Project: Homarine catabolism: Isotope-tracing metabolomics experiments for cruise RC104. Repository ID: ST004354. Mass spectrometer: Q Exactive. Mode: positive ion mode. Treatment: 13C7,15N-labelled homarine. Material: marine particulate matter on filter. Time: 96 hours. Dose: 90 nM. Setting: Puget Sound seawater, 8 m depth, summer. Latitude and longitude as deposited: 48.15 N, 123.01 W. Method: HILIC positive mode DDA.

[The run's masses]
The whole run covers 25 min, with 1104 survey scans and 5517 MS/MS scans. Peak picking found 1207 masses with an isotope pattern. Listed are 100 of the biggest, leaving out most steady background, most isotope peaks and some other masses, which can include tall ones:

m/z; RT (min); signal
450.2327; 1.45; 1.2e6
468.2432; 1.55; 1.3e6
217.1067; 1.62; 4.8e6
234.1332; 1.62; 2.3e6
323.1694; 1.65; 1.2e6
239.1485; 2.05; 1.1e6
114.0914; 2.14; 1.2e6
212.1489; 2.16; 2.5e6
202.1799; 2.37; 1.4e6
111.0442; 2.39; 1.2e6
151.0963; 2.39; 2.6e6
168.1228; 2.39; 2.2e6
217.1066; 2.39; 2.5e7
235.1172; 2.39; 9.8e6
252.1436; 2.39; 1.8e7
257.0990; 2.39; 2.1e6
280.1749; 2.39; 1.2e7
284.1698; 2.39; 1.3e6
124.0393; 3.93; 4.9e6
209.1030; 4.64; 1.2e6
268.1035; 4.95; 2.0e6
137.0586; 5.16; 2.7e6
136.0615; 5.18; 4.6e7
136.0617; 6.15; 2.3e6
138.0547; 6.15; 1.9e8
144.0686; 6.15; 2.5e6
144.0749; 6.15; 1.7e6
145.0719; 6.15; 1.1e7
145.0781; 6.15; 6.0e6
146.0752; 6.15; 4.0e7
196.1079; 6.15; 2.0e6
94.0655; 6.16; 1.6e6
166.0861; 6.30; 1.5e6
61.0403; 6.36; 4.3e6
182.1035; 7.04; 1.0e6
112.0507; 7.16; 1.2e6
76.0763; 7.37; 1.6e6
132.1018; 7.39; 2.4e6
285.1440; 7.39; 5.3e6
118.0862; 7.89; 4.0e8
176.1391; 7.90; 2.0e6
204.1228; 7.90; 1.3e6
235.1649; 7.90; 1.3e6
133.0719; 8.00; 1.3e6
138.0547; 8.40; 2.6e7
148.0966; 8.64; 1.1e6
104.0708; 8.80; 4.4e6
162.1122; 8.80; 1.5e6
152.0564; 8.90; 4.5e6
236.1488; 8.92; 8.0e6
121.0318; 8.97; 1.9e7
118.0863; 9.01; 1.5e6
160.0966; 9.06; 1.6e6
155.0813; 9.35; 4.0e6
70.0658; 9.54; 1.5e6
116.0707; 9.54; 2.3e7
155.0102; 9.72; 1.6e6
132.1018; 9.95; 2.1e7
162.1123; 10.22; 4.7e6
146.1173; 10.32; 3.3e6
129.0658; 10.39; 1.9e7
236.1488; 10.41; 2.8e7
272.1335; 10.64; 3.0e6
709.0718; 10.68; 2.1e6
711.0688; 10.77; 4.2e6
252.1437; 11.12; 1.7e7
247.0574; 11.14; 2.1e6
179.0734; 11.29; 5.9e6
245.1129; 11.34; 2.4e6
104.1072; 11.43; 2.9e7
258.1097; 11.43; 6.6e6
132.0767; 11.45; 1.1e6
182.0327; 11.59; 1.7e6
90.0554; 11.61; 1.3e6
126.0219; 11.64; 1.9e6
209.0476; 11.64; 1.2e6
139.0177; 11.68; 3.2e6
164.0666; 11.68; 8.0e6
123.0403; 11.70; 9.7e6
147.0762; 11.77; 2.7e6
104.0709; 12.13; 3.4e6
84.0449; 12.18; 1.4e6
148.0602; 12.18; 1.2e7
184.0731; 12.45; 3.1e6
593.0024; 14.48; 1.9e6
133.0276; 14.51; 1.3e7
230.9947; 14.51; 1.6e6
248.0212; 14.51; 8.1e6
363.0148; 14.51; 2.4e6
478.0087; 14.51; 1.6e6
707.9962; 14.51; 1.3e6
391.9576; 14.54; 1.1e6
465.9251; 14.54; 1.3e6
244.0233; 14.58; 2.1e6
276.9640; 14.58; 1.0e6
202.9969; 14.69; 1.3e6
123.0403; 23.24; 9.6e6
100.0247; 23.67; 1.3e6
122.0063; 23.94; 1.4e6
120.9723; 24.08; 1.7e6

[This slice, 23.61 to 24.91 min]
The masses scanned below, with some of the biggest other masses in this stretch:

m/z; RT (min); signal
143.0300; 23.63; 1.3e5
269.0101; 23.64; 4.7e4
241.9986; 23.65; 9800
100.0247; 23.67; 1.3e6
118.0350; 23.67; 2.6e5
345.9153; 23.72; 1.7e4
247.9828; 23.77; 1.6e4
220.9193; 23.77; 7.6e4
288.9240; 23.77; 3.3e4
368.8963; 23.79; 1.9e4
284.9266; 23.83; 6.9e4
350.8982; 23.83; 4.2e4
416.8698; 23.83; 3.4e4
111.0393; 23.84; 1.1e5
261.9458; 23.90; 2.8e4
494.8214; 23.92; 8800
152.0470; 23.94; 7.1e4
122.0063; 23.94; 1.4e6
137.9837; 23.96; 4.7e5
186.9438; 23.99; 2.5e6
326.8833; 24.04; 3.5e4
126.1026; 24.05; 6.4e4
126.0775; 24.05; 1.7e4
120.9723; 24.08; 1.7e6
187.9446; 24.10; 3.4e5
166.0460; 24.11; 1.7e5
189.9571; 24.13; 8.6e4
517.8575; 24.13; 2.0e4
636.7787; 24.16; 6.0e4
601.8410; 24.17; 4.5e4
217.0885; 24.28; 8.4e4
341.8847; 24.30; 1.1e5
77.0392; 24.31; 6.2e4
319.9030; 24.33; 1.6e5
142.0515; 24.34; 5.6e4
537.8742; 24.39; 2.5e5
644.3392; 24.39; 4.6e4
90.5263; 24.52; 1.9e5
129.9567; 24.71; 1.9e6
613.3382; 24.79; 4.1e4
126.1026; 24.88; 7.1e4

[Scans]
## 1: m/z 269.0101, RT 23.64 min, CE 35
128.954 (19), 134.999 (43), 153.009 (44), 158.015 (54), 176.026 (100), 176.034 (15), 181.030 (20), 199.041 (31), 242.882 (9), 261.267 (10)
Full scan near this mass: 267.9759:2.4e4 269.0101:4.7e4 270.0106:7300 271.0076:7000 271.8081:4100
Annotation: Likely metal adduct ion.

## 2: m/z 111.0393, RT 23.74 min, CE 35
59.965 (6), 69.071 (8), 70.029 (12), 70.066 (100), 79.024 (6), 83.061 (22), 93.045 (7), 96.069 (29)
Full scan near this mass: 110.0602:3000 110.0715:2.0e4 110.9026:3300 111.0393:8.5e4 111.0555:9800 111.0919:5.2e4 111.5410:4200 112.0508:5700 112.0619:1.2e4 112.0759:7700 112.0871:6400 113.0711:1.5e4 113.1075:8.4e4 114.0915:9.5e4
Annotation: No confident formula. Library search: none.

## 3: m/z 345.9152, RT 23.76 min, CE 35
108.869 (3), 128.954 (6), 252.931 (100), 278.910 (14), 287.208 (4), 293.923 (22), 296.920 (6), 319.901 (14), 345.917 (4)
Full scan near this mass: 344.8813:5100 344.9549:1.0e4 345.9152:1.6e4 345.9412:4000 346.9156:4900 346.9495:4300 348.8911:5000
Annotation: Likely inorganic or metal-containing ion.

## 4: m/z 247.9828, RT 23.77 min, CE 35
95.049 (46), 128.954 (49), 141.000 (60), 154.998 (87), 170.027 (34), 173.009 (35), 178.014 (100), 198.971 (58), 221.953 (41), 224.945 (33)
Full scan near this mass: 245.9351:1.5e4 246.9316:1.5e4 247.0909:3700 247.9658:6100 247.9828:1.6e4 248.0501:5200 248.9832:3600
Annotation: Fragments with one fitting formula: 173.009 C6H5O6+. No confident formula. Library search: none.

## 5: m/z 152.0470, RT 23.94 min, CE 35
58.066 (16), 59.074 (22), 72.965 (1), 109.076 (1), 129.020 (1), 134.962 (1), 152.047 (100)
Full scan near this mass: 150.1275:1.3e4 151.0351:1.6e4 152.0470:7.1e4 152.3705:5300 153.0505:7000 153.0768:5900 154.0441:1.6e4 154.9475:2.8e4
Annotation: Likely formula C6H11NO ([M+K]+, ion C6H11KNO+). This ion alone may not settle the call.
Peak formulas, by exact mass:
- 152.047 precursor
- 58.066 C3H8N+

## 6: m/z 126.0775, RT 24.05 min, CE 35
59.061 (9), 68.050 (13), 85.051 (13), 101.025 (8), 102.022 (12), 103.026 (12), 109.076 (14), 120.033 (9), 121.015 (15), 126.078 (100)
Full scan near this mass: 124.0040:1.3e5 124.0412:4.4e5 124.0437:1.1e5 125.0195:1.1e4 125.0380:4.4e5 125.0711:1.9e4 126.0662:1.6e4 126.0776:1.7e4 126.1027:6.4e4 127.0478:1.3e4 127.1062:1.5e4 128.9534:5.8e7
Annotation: The ion is C4H8N5+. A better scan would help confirm this. The spectrum may be mixed.

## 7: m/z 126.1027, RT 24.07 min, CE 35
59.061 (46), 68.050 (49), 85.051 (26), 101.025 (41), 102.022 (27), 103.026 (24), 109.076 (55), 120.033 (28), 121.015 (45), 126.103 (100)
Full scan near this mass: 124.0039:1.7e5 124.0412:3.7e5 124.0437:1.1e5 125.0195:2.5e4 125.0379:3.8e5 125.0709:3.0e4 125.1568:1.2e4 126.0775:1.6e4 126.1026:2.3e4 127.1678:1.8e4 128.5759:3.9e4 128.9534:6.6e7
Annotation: The ion is C6H12N3+.

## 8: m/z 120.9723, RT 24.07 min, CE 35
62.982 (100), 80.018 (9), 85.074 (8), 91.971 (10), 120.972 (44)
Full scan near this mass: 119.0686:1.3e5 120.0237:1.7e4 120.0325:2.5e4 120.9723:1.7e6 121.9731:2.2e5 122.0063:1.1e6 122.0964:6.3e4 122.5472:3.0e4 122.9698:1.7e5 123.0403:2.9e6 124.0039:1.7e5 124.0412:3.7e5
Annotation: Likely inorganic or metal-containing ion.

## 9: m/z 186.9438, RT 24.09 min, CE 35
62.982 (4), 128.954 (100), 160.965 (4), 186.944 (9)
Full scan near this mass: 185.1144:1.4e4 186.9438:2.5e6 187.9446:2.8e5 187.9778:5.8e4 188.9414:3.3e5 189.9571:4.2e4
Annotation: Likely inorganic or metal-containing ion.

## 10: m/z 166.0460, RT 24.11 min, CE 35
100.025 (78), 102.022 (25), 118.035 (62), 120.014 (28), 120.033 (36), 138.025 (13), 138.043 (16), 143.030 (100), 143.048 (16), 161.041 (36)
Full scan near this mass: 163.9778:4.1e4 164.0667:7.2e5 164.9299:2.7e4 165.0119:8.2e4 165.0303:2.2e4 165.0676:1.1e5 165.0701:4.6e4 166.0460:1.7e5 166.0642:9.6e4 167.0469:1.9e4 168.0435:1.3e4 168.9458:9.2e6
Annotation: Likely magnesium adduct ion: MgC5H8N3O2+.

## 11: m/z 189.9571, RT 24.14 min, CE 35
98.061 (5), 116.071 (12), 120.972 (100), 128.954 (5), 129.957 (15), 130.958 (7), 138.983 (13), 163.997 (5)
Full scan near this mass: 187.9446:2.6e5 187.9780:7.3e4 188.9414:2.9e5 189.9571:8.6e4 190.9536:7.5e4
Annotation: Likely inorganic or metal-containing ion.

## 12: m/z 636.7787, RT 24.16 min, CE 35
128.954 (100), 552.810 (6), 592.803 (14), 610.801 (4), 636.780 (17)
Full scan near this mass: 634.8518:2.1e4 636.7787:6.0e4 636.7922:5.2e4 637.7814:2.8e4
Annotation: Likely inorganic or metal-containing ion.

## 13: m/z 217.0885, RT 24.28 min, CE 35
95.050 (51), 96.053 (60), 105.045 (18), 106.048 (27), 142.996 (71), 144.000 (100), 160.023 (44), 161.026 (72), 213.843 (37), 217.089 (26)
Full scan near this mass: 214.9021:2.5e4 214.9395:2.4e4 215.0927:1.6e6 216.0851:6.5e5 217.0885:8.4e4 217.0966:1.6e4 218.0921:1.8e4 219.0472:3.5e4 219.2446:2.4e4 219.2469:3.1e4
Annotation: Likely magnesium adduct ion: MgC4H16N3O4Na+.

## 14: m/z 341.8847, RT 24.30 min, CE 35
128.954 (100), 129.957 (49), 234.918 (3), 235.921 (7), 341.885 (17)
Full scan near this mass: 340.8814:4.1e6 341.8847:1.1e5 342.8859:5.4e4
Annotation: Likely inorganic or metal-containing ion.

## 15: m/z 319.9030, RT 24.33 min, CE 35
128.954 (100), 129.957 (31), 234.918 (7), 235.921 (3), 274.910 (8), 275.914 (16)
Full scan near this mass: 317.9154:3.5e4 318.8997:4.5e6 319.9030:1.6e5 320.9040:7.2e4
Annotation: Likely inorganic or metal-containing ion.

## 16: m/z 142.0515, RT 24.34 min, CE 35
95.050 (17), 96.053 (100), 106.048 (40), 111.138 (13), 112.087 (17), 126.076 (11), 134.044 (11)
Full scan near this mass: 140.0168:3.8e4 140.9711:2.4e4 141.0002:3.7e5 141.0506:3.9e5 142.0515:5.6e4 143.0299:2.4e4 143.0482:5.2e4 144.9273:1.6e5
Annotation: Fragments with one fitting formula: 95.050 C6H7O+. No confident formula. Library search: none.

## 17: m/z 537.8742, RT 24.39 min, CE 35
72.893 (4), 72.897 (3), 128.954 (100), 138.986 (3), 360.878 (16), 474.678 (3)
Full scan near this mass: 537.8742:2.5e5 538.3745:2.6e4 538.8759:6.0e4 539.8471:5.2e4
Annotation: Likely inorganic or metal-containing ion.

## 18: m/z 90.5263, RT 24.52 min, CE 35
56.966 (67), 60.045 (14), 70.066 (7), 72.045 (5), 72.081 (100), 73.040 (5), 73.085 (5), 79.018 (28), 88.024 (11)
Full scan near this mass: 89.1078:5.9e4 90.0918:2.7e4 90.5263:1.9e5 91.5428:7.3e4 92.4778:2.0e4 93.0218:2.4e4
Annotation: No confident formula. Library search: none.

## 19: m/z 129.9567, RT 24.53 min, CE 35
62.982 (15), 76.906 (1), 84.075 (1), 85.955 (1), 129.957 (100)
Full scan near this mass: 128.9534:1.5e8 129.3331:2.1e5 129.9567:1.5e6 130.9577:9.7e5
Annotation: Likely inorganic or metal-containing ion.

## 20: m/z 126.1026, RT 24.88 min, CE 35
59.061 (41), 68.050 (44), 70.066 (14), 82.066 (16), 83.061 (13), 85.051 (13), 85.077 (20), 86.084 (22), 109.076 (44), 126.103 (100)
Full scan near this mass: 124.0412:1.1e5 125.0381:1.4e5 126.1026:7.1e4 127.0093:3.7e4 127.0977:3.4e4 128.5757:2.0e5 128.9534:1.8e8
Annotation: The ion is C6H12N3+.
Peak formulas, by exact mass:
- 126.103 precursor
- 109.076 C6H9N2+
- 85.077 C4H9N2+
- 83.061 C4H7N2+
- 82.066 C5H8N+
- 70.066 C4H8N+
- 68.050 C4H6N+
- 59.061 C2H7N2+

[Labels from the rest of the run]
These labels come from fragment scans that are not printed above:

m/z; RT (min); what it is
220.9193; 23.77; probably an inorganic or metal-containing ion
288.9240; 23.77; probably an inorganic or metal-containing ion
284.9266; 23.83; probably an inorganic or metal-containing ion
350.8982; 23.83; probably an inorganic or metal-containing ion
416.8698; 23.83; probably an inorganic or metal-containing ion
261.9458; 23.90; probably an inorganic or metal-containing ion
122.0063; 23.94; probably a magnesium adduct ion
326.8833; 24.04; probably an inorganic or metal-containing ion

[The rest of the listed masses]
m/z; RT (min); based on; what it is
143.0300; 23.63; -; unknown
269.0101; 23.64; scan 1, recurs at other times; probably a metal adduct ion (perhaps background, or a peak's tail)
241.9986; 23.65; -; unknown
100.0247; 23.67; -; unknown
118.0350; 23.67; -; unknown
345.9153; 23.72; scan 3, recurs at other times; probably an inorganic or metal-containing ion (perhaps background, or a peak's tail)
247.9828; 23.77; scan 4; unknown
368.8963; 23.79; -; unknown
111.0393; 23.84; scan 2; unknown
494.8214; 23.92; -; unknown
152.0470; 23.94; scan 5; probably C6H11NO [M+K]+
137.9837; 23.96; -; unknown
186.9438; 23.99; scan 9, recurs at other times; probably an inorganic or metal-containing ion (perhaps background, or a peak's tail)
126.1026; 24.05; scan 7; probably C6H12N3+
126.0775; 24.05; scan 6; probably C4H8N5+ (the spectrum may be mixed)
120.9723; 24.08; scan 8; probably an inorganic or metal-containing ion
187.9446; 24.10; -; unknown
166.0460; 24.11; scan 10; probably a magnesium adduct ion
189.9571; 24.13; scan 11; probably an inorganic or metal-containing ion
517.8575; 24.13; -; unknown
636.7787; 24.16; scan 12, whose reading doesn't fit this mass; unknown
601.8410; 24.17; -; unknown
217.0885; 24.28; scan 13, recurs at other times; probably a magnesium adduct ion (perhaps background, or a peak's tail)
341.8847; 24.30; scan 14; probably an inorganic or metal-containing ion
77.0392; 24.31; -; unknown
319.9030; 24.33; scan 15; probably an inorganic or metal-containing ion
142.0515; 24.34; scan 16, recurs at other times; unknown (perhaps background, or a peak's tail)
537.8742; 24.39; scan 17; probably an inorganic or metal-containing ion
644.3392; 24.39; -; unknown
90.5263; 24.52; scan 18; unknown
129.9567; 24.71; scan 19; probably an inorganic or metal-containing ion
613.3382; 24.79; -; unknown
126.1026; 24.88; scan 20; C6H12N3+